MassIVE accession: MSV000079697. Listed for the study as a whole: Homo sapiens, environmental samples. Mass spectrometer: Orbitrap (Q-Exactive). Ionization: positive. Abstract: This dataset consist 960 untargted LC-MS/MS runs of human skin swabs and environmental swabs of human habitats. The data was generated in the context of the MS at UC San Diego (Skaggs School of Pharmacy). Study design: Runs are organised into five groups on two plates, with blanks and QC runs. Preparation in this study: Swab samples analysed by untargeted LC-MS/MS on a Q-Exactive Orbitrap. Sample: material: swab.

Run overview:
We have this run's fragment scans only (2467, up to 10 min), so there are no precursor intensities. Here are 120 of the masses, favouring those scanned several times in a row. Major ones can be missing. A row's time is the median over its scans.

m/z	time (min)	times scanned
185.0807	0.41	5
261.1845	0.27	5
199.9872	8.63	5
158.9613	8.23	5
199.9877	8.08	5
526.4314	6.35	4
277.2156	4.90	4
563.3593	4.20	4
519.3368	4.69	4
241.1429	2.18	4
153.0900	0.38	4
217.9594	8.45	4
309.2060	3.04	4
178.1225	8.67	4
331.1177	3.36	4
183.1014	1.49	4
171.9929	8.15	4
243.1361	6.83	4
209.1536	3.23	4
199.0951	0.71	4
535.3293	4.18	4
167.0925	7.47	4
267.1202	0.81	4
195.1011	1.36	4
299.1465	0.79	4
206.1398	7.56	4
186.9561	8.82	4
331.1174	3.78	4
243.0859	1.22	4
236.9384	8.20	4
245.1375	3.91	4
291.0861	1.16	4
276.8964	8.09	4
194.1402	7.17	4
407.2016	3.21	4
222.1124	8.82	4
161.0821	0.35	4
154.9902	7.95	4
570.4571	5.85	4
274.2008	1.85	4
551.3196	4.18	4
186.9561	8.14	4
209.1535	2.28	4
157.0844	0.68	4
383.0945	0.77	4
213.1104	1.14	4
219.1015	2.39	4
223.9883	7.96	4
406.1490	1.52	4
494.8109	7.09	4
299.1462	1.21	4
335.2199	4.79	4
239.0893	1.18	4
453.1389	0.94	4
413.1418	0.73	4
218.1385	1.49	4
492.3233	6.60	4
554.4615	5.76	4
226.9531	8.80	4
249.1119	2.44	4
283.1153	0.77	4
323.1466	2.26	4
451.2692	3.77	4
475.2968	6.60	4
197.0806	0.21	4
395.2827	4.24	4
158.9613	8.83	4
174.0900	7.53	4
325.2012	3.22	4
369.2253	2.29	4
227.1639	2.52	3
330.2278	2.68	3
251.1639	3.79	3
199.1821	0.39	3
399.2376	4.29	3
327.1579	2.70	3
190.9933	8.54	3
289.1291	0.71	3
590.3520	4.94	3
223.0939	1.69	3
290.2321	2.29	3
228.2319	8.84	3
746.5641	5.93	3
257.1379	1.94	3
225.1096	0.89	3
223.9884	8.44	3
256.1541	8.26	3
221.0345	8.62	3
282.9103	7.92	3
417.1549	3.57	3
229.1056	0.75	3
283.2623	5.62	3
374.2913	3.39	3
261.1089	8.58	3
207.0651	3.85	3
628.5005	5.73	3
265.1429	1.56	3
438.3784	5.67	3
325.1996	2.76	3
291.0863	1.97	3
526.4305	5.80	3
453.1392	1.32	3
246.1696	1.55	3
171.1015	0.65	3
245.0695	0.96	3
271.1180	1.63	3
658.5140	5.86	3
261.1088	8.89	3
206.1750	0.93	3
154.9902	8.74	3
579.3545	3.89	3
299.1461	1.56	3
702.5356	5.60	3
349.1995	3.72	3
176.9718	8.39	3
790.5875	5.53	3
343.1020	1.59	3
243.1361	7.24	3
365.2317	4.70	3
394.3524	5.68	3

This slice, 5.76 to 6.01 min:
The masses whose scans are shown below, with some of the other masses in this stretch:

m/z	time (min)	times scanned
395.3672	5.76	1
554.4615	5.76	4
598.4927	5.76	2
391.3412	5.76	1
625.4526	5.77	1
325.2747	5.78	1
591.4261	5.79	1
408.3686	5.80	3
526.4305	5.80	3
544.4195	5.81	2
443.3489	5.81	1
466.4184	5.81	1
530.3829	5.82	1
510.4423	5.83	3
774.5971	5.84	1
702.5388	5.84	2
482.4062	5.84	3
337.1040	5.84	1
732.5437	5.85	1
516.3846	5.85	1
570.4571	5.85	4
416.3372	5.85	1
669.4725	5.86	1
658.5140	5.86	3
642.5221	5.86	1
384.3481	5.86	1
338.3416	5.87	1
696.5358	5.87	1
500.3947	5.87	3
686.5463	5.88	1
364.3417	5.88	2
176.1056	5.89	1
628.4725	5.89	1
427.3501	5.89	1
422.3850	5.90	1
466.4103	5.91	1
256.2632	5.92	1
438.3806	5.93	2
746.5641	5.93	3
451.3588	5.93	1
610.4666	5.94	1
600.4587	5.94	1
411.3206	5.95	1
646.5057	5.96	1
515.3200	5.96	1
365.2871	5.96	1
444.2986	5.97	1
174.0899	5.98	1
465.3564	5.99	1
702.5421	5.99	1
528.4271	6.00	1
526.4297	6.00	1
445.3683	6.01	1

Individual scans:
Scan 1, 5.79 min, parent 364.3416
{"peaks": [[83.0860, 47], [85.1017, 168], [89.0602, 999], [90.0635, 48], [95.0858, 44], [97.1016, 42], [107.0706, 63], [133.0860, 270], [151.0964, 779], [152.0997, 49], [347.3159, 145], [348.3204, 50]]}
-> [M+NH4]+ of C20H42O4; a weak lead is 2-[2-(2-tetradecoxyethoxy)ethoxy]ethanol, CCCCCCCCCCCCCCOCCOCCOCCO or something close to it. Confidence 0.60. Likely class: Organooxygen compounds.
Annotated peaks: m/z 83.0860 C6H11+; m/z 85.1017 C6H13+; m/z 95.0858 C7H11+; m/z 97.1016 C7H13+; m/z 107.0706 C4H11O3+; m/z 151.0964 C6H15O4+; m/z 347.3159 C20H43O4+ (loss of NH3)

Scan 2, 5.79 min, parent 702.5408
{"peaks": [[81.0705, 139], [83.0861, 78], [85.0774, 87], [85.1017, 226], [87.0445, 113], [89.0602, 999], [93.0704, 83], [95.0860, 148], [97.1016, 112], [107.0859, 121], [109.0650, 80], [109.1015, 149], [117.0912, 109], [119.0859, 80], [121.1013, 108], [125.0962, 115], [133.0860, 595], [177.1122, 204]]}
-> Fragments with one fitting formula: 119.0859 C9H11+, 117.0912 C6H13O2+, 109.1015 C8H13+, 109.0650 C7H9O+, 107.0859 C8H11+, 97.1016 C7H13+, 95.0860 C7H11+, 93.0704 C7H9+, 89.0602 C4H9O2+, 87.0445 C4H7O2+, 85.1017 C6H13+, 83.0861 C6H11+, 81.0705 C6H9+. Commonly read as 89.0602 (polyethylene glycol unit), though other structures fit.

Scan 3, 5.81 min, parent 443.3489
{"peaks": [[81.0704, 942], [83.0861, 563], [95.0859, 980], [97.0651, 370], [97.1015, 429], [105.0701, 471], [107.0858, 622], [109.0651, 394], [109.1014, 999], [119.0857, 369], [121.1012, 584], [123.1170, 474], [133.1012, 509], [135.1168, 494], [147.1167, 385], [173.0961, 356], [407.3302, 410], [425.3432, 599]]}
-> Fragments with one fitting formula: 147.1167 C11H15+, 135.1168 C10H15+, 123.1170 C9H15+, 119.0857 C9H11+, 109.1014 C8H13+, 109.0651 C7H9O+, 107.0858 C8H11+, 105.0701 C8H9+, 97.1015 C7H13+, 97.0651 C6H9O+, 95.0859 C7H11+, 83.0861 C6H11+, 81.0704 C6H9+. Ranked ion formulas (unconfirmed): C24H47N2O5+ 0.13.

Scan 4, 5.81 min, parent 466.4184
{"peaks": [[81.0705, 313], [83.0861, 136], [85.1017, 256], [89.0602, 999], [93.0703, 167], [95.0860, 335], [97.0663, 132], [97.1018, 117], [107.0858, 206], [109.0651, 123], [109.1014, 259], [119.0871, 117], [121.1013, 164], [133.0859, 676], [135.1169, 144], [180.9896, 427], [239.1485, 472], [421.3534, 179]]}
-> Fragments with one fitting formula: 135.1169 C10H15+, 109.1014 C8H13+, 109.0651 C7H9O+, 107.0858 C8H11+, 97.1018 C7H13+, 95.0860 C7H11+, 93.0703 C7H9+, 89.0602 C4H9O2+, 85.1017 C6H13+, 83.0861 C6H11+, 81.0705 C6H9+. Commonly read as 89.0602 (polyethylene glycol unit), though other structures fit.

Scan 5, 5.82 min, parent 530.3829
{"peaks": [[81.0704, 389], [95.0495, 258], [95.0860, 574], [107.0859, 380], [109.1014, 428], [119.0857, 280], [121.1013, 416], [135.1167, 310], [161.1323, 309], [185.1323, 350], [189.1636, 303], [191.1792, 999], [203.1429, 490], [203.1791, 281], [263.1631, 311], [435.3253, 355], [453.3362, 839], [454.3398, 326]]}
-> Best ion formula, uncertain: C32H52NO5+. Confidence 0.56.
Annotated peaks: m/z 81.0704 C6H9+; m/z 95.0495 C6H7O+; m/z 95.0860 C7H11+; m/z 107.0859 C8H11+; m/z 109.1014 C8H13+; m/z 119.0857 C9H11+; m/z 135.1167 C10H15+; m/z 161.1323 C12H17+; m/z 185.1323 C14H17+; m/z 189.1636 C14H21+; m/z 191.1792 C14H23+; m/z 203.1429 C14H19O+; m/z 203.1791 C15H23+; m/z 263.1631 C16H23O3+; m/z 435.3253 C30H43O2+; m/z 453.3362 C30H45O3+ (loss of C2H7NO2)

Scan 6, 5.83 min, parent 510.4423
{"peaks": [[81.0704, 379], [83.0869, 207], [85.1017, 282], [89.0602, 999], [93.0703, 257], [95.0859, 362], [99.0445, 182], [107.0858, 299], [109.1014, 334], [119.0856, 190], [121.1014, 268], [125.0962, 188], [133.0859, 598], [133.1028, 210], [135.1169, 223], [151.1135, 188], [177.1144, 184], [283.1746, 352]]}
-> Fragments with one fitting formula: 135.1169 C10H15+, 119.0856 C9H11+, 109.1014 C8H13+, 107.0858 C8H11+, 99.0445 C5H7O2+, 95.0859 C7H11+, 93.0703 C7H9+, 89.0602 C4H9O2+, 85.1017 C6H13+, 81.0704 C6H9+. Commonly read as 89.0602 (polyethylene glycol unit), though other structures fit.

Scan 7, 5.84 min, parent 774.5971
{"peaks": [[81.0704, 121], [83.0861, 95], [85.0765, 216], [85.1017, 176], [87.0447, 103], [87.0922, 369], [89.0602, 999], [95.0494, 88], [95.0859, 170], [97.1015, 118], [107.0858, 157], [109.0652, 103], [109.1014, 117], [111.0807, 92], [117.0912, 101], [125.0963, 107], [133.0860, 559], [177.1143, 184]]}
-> Best ion formula, uncertain: C39H84NO13+. This scan alone may not settle the call. Confidence 0.70.
Annotated peaks: m/z 81.0704 C6H9+; m/z 83.0861 C6H11+; m/z 85.1017 C6H13+; m/z 87.0447 C4H7O2+; m/z 89.0602 C4H9O2+; m/z 95.0494 C6H7O+; m/z 95.0859 C7H11+; m/z 97.1015 C7H13+; m/z 107.0858 C8H11+; m/z 109.0652 C7H9O+; m/z 109.1014 C8H13+; m/z 111.0807 C7H11O+; m/z 117.0912 C6H13O2+; m/z 177.1143 C11H15NO+•

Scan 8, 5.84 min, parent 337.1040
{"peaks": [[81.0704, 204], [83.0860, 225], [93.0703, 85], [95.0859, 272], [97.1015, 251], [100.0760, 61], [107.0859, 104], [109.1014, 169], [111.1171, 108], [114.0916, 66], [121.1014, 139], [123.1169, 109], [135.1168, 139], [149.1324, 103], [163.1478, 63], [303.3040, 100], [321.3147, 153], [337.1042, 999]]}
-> Likely Diethylene glycol dibenzoate, O=C(OCCOCCOC(=O)c1ccccc1)c1ccccc1 (C18H18O5, [M+Na]+). Another ion of the same compound would help confirm this. Confidence 0.76.
Annotated peaks: m/z 81.0704 C6H9+; m/z 83.0860 C6H11+; m/z 93.0703 C7H9+; m/z 95.0859 C7H11+; m/z 97.1015 C7H13+; m/z 107.0859 C8H11+; m/z 109.1014 C8H13+; m/z 135.1168 C10H15+; m/z 337.1042 precursor

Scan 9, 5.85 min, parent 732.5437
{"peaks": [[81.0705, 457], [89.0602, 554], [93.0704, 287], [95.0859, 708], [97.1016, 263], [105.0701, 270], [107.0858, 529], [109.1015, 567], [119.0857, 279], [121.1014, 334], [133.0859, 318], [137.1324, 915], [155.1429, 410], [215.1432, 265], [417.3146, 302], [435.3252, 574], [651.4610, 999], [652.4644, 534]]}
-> Fragments with one fitting formula: 137.1324 C10H17+, 119.0857 C9H11+, 109.1015 C8H13+, 107.0858 C8H11+, 105.0701 C8H9+, 97.1016 C7H13+, 95.0859 C7H11+, 93.0704 C7H9+, 89.0602 C4H9O2+, 81.0705 C6H9+. Commonly read as 89.0602 (polyethylene glycol unit), though other structures fit.

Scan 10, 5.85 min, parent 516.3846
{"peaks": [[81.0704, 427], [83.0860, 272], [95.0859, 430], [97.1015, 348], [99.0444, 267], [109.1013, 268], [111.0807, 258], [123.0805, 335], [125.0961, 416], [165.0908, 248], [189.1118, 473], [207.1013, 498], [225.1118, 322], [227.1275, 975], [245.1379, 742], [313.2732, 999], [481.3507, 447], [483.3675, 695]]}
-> Best ion formula, uncertain: C26H55NNaO7+. Another ion of the same compound would help confirm this. Confidence 0.63.
Annotated peaks: m/z 81.0704 C6H9+; m/z 83.0860 C6H11+; m/z 95.0859 C7H11+; m/z 97.1015 C7H13+; m/z 99.0444 C5H7O2+; m/z 109.1013 C8H13+; m/z 111.0807 C7H11O+; m/z 165.0908 C10H13O2+; m/z 189.1118 C9H17O4+; m/z 207.1013 C12H15O3+; m/z 225.1118 C12H17O4+; m/z 227.1275 C12H19O4+; m/z 245.1379 C12H21O5+; m/z 313.2732 C19H37O3+

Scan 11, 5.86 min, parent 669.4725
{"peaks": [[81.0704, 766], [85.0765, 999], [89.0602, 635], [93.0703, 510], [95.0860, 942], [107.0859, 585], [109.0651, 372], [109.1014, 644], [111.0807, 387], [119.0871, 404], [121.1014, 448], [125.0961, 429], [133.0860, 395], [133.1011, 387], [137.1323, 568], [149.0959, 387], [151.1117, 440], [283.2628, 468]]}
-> Fragments with one fitting formula: 151.1117 C10H15O+, 137.1323 C10H17+, 111.0807 C7H11O+, 109.1014 C8H13+, 109.0651 C7H9O+, 107.0859 C8H11+, 95.0860 C7H11+, 93.0703 C7H9+, 89.0602 C4H9O2+, 85.0765 C4H9N2+, 81.0704 C6H9+. Commonly read as 89.0602 (polyethylene glycol unit), though other structures fit.

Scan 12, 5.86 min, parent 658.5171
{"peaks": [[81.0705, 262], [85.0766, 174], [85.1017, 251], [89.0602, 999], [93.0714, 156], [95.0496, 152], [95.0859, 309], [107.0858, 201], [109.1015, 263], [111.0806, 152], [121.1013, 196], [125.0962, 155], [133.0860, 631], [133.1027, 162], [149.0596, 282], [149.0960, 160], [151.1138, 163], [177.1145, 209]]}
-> Fragments with one fitting formula: 111.0806 C7H11O+, 109.1015 C8H13+, 107.0858 C8H11+, 95.0859 C7H11+, 95.0496 C6H7O+, 89.0602 C4H9O2+, 85.1017 C6H13+, 85.0766 C4H9N2+, 81.0705 C6H9+. Commonly read as 89.0602 (polyethylene glycol unit), though other structures fit.

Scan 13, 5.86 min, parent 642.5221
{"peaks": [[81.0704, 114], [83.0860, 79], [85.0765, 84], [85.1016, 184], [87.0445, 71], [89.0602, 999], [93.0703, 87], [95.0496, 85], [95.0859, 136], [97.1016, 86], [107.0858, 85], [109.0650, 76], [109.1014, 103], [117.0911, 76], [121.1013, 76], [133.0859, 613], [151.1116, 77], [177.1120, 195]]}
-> Fragments with one fitting formula: 117.0911 C6H13O2+, 109.1014 C8H13+, 109.0650 C7H9O+, 107.0858 C8H11+, 97.1016 C7H13+, 95.0859 C7H11+, 95.0496 C6H7O+, 93.0703 C7H9+, 89.0602 C4H9O2+, 87.0445 C4H7O2+, 85.1016 C6H13+, 85.0765 C4H9N2+, 83.0860 C6H11+, 81.0704 C6H9+. Commonly read as 89.0602 (polyethylene glycol unit), though other structures fit.

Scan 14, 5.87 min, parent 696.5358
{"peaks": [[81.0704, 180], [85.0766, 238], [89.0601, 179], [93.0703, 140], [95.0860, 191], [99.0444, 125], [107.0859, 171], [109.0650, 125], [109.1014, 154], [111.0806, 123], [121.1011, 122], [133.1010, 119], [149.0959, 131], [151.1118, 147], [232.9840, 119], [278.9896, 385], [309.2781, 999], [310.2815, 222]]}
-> Fragments with one fitting formula: 151.1118 C10H15O+, 111.0806 C7H11O+, 109.1014 C8H13+, 109.0650 C7H9O+, 107.0859 C8H11+, 99.0444 C5H7O2+, 95.0860 C7H11+, 93.0703 C7H9+, 89.0601 C4H9O2+, 85.0766 C4H9N2+, 81.0704 C6H9+. Commonly read as 89.0601 (polyethylene glycol unit), though other structures fit.

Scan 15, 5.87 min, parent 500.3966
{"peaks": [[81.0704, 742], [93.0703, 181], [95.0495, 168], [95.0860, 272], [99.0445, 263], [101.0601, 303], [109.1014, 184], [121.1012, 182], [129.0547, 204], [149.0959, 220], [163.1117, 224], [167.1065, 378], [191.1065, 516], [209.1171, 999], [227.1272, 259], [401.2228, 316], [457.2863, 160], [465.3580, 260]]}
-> Best ion formula, uncertain: C28H54NO6+. This scan alone may not settle the call. Confidence 0.69.
Annotated peaks: m/z 81.0704 C6H9+; m/z 93.0703 C7H9+; m/z 95.0495 C6H7O+; m/z 95.0860 C7H11+; m/z 99.0445 C5H7O2+; m/z 101.0601 C5H9O2+; m/z 109.1014 C8H13+; m/z 129.0547 C6H9O3+; m/z 163.1117 C11H15O+; m/z 167.1065 C10H15O2+; m/z 191.1065 C12H15O2+; m/z 209.1171 C12H17O3+; m/z 227.1272 C12H19O4+; m/z 465.3580 C28H49O5+ (loss of H2O + NH3)

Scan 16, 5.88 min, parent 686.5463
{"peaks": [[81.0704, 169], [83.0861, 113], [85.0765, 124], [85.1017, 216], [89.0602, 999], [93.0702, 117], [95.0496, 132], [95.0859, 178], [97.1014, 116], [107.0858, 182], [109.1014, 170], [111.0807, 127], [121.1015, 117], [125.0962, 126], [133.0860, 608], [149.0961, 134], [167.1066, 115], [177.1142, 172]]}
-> Fragments with one fitting formula: 111.0807 C7H11O+, 109.1014 C8H13+, 107.0858 C8H11+, 97.1014 C7H13+, 95.0859 C7H11+, 95.0496 C6H7O+, 93.0702 C7H9+, 89.0602 C4H9O2+, 85.1017 C6H13+, 85.0765 C4H9N2+, 83.0861 C6H11+, 81.0704 C6H9+. Commonly read as 89.0602 (polyethylene glycol unit), though other structures fit.

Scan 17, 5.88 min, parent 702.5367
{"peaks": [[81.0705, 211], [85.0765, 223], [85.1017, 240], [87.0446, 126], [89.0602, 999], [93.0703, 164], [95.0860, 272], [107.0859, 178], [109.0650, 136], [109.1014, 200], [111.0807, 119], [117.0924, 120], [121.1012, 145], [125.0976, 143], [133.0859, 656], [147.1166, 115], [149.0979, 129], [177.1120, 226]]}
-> Best ion formula, uncertain: C35H76NO12+. Confidence 0.58.
Annotated peaks: m/z 81.0705 C6H9+; m/z 85.1017 C6H13+; m/z 87.0446 C4H7O2+; m/z 89.0602 C4H9O2+; m/z 93.0703 C7H9+; m/z 95.0860 C7H11+; m/z 107.0859 C8H11+; m/z 109.0650 C7H9O+; m/z 109.1014 C8H13+; m/z 111.0807 C7H11O+; m/z 147.1166 C11H15+; m/z 177.1120 C8H17O4+

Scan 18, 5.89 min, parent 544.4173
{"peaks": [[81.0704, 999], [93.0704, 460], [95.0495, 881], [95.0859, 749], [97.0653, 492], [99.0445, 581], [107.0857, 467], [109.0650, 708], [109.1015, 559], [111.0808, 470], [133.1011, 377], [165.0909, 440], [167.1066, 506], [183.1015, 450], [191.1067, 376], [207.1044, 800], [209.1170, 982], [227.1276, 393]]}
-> Best ion formula, uncertain: C30H58NO7+. This scan alone may not settle the call. Confidence 0.87.
Annotated peaks: m/z 81.0704 C6H9+; m/z 93.0704 C7H9+; m/z 95.0495 C6H7O+; m/z 95.0859 C7H11+; m/z 97.0653 C6H9O+; m/z 99.0445 C5H7O2+; m/z 107.0857 C8H11+; m/z 109.0650 C7H9O+; m/z 109.1015 C8H13+; m/z 111.0808 C7H11O+; m/z 165.0909 C10H13O2+; m/z 167.1066 C10H15O2+; m/z 183.1015 C10H15O3+; m/z 191.1067 C12H15O2+; m/z 207.1044 C15H13N+•; m/z 209.1170 C12H17O3+; m/z 227.1276 C12H19O4+

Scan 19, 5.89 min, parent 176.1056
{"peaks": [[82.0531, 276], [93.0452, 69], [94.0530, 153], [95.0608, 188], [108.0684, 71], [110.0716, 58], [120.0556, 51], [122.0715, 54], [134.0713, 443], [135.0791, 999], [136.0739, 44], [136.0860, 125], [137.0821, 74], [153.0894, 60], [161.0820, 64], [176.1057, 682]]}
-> Fragments with one fitting formula: 134.0713 C7H8N3+, 122.0715 C6H8N3+, 120.0556 C6H6N3+.

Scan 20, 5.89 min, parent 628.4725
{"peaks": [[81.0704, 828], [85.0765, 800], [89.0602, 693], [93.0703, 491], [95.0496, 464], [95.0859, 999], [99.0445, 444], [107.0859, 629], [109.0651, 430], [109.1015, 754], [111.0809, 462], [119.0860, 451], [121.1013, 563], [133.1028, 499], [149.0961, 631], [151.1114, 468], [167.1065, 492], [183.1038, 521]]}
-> Fragments with one fitting formula: 119.0860 C9H11+, 111.0809 C7H11O+, 109.1015 C8H13+, 109.0651 C7H9O+, 107.0859 C8H11+, 99.0445 C5H7O2+, 95.0859 C7H11+, 95.0496 C6H7O+, 93.0703 C7H9+, 89.0602 C4H9O2+, 85.0765 C4H9N2+, 81.0704 C6H9+. Commonly read as 89.0602 (polyethylene glycol unit), though other structures fit.

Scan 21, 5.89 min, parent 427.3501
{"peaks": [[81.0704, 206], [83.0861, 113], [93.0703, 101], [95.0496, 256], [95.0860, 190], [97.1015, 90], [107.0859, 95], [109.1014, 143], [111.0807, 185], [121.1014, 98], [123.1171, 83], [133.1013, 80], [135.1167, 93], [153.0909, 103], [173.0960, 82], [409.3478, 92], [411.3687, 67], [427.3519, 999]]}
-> Fragments with one fitting formula: 135.1167 C10H15+, 123.1171 C9H15+, 111.0807 C7H11O+, 109.1014 C8H13+, 107.0859 C8H11+, 97.1015 C7H13+, 95.0860 C7H11+, 95.0496 C6H7O+, 93.0703 C7H9+, 83.0861 C6H11+, 81.0704 C6H9+.

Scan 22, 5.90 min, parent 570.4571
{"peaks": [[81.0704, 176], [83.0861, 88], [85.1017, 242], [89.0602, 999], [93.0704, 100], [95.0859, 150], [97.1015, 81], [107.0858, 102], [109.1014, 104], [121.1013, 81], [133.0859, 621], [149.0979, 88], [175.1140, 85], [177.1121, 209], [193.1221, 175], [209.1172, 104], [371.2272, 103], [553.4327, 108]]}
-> Ion C29H64NO9+, likely [M+NH4]+ of C29H60O9; structure open. This scan alone may not settle the call. Confidence 0.70.
Annotated peaks: m/z 81.0704 C6H9+; m/z 83.0861 C6H11+; m/z 85.1017 C6H13+; m/z 89.0602 C4H9O2+; m/z 93.0704 C7H9+; m/z 95.0859 C7H11+; m/z 97.1015 C7H13+; m/z 107.0858 C8H11+; m/z 109.1014 C8H13+; m/z 177.1121 C8H17O4+; m/z 193.1221 C12H17O2+; m/z 209.1172 C12H17O3+; m/z 371.2272 C16H35O9+ (loss of C13H29N); m/z 553.4327 C29H61O9+ (loss of NH3)

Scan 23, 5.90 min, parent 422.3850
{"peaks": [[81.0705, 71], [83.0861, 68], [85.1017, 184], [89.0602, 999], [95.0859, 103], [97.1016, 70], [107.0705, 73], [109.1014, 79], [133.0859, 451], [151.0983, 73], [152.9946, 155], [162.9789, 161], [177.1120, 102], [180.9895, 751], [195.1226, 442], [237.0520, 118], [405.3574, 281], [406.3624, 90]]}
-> [M+NH4]+ of C23H48O5; a weak lead is 2-[2-[2-(2-pentadecoxyethoxy)ethoxy]ethoxy]ethanol, CCCCCCCCCCCCCCCOCCOCCOCCOCCO or something close to it. Confidence 0.50.
Annotated peaks: m/z 81.0705 C6H9+; m/z 83.0861 C6H11+; m/z 85.1017 C6H13+; m/z 95.0859 C7H11+; m/z 97.1016 C7H13+; m/z 107.0705 C4H11O3+; m/z 109.1014 C8H13+; m/z 195.1226 C8H19O5+; m/z 405.3574 C23H49O5+ (loss of NH3)
Structure candidates for C23H48O5 [M+NH4]+, most likely first: 2-[2-[2-(2-pentadecoxyethoxy)ethoxy]ethoxy]ethanol, CCCCCCCCCCCCCCCOCCOCCOCCOCCO (42%); none of these (58%)

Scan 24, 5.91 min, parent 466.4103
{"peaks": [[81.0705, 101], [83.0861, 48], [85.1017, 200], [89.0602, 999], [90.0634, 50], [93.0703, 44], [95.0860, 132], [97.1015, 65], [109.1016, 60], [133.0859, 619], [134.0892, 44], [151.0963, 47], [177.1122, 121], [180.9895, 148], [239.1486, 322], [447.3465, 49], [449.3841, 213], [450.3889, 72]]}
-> [M+NH4]+ of C25H52O6; a weak lead is CCCCCCCCCCCCCCCOCCOCCOCCOCCOCCO or something close to it. Confidence 0.51. Likely class: Organooxygen compounds.
Annotated peaks: m/z 81.0705 C6H9+; m/z 83.0861 C6H11+; m/z 85.1017 C6H13+; m/z 93.0703 C7H9+; m/z 95.0860 C7H11+; m/z 97.1015 C7H13+; m/z 109.1016 C8H13+; m/z 151.0963 C6H15O4+; m/z 239.1486 C10H23O6+; m/z 449.3841 C25H53O6+ (loss of NH3)

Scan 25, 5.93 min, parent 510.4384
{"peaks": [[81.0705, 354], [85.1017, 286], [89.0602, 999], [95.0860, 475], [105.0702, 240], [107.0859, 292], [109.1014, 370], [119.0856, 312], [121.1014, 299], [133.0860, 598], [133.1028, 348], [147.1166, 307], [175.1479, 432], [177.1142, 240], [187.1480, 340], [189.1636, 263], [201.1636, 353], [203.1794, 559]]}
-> Best ion formula, uncertain: C27H60NO7+. This scan alone may not settle the call. Confidence 0.79.
Annotated peaks: m/z 81.0705 C6H9+; m/z 85.1017 C6H13+; m/z 95.0860 C7H11+; m/z 105.0702 C8H9+; m/z 107.0859 C8H11+; m/z 109.1014 C8H13+; m/z 119.0856 C9H11+; m/z 147.1166 C11H15+; m/z 175.1479 C13H19+; m/z 187.1480 C14H19+; m/z 189.1636 C14H21+; m/z 201.1636 C15H21+; m/z 203.1794 C15H23+

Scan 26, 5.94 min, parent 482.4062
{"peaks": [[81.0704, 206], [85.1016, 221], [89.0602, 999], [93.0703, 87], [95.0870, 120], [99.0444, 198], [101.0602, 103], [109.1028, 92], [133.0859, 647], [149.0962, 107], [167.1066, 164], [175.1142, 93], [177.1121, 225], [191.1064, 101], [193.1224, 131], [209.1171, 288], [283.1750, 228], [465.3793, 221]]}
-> Ion C25H56NO7+, likely [M+NH4]+ of C25H52O7; structure open. Confidence 0.88. Likely class: Organooxygen compounds. This scan alone may not settle the call.
Annotated peaks: m/z 81.0704 C6H9+; m/z 85.1016 C6H13+; m/z 93.0703 C7H9+; m/z 99.0444 C5H7O2+; m/z 101.0602 C5H9O2+; m/z 167.1066 C10H15O2+; m/z 191.1064 C12H15O2+; m/z 193.1224 C12H17O2+; m/z 209.1171 C12H17O3+; m/z 283.1750 C12H27O7+ (loss of C13H29N); m/z 465.3793 C25H53O7+ (loss of NH3)
Structure candidates for C25H52O7 [M+NH4]+, most likely first: CCCCCCCCCCCCCOCCOCCOCCOCCOCCOCCO (29%); CC(C)CCCCCCCCCCOCCOCCOCCOCCOCCOCCO (7%); none of these (64%)

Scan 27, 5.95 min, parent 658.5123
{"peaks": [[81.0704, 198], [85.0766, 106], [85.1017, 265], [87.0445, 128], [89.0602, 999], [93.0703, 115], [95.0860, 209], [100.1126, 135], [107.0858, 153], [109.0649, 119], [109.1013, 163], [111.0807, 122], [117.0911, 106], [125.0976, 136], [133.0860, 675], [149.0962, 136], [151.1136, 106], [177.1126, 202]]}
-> Best ion formula, uncertain: C33H72NO11+. This scan alone may not settle the call. Confidence 0.70.
Annotated peaks: m/z 81.0704 C6H9+; m/z 85.1017 C6H13+; m/z 87.0445 C4H7O2+; m/z 89.0602 C4H9O2+; m/z 93.0703 C7H9+; m/z 95.0860 C7H11+; m/z 107.0858 C8H11+; m/z 109.0649 C7H9O+; m/z 109.1013 C8H13+; m/z 111.0807 C7H11O+; m/z 117.0911 C6H13O2+; m/z 177.1126 C8H17O4+
Structure candidates for C33H68O11 [M+NH4]+, most likely first: C13-Alcohol-10-ethoxylate, CCCCCCCCCCCCCOCCOCCOCCOCCOCCOCCOCCOCCOCCOCCO (13%); none of these (87%)

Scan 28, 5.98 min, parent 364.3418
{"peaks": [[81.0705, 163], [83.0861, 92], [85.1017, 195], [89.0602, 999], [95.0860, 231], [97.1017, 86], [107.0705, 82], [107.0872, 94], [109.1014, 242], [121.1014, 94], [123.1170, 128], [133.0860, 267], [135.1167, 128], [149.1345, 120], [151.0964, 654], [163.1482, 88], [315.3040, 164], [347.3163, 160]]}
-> Best ion formula, uncertain: C20H46NO4+. Confidence 0.72.
Annotated peaks: m/z 81.0705 C6H9+; m/z 83.0861 C6H11+; m/z 85.1017 C6H13+; m/z 95.0860 C7H11+; m/z 97.1017 C7H13+; m/z 107.0705 C4H11O3+; m/z 109.1014 C8H13+; m/z 123.1170 C9H15+; m/z 135.1167 C10H15+; m/z 151.0964 C6H15O4+; m/z 163.1482 C12H19+; m/z 347.3163 C20H43O4+ (loss of NH3)
Structure candidates for C20H42O4 [M+NH4]+, most likely first: 2-[2-(2-tetradecoxyethoxy)ethoxy]ethanol, CCCCCCCCCCCCCCOCCOCCOCCO (44%); 2-[2-(2-tetradecan-2-yloxyethoxy)ethoxy]ethanol, CCCCCCCCCCCCC(C)OCCOCCOCCO (6%); none of these (50%)

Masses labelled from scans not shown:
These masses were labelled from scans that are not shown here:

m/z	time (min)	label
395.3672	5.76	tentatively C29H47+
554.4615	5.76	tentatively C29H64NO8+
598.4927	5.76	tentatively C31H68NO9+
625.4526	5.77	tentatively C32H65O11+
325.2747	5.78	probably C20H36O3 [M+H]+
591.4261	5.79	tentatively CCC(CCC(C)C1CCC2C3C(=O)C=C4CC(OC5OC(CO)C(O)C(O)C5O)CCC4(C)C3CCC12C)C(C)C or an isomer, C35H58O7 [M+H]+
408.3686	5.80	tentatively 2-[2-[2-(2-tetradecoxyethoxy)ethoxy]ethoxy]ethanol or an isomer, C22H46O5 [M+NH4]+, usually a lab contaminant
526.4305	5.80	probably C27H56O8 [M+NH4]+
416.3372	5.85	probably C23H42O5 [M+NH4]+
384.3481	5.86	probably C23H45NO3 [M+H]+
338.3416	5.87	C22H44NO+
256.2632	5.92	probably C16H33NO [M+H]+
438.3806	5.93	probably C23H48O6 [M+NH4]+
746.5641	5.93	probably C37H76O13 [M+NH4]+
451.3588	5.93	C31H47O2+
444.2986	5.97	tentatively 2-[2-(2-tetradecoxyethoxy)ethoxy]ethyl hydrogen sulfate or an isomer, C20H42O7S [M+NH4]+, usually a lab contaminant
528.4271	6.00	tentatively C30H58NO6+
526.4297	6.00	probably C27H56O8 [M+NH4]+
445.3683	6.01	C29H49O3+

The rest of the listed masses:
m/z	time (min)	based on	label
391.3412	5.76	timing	probably [M+H]+ of the molecule that gives 408.3686 (C22H46O5), usually a lab contaminant
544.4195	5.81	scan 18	tentatively C30H58NO7+
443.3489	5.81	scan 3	no label
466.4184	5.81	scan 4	no label
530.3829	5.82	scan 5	tentatively C32H52NO5+
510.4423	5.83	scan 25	tentatively C27H60NO7+
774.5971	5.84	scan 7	tentatively C39H84NO13+
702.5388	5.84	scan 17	tentatively C35H76NO12+
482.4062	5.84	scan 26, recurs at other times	probably C25H52O7 [M+NH4]+ (perhaps background, or a peak's tail)
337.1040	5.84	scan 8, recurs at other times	likely Diethylene glycol dibenzoate, C18H18O5 [M+Na]+, usually a lab contaminant (perhaps background, or a peak's tail)
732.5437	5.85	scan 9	no label
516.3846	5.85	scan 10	tentatively C26H55NNaO7+
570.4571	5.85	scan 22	probably C29H60O9 [M+NH4]+
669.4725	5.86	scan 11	no label
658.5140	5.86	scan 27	tentatively C33H72NO11+
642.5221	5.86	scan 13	no label
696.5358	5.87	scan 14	no label
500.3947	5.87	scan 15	tentatively C28H54NO6+
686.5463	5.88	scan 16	no label
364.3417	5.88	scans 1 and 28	tentatively 2-[2-(2-tetradecoxyethoxy)ethoxy]ethanol or an isomer, C20H42O4 [M+NH4]+, usually a lab contaminant
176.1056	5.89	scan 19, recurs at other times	no label (perhaps background, or a peak's tail)
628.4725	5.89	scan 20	no label
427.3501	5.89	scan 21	no label
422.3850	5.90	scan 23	tentatively 2-[2-[2-(2-pentadecoxyethoxy)ethoxy]ethoxy]ethanol or an isomer, C23H48O5 [M+NH4]+, usually a lab contaminant
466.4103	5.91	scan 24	tentatively CCCCCCCCCCCCCCCOCCOCCOCCOCCOCCO or an isomer, C25H52O6 [M+NH4]+, usually a lab contaminant
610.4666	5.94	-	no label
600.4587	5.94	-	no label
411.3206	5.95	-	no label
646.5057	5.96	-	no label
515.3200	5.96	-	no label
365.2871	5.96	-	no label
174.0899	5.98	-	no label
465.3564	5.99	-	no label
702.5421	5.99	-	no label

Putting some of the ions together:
- At 5.80 min, 2 masses probably come from one molecule, tentatively 2-[2-[2-(2-tetradecoxyethoxy)ethoxy]ethoxy]ethanol or an isomer (C22H46O5), usually a lab contaminant: 408.3686 [M+NH4]+ and 391.3412 [M+H]+.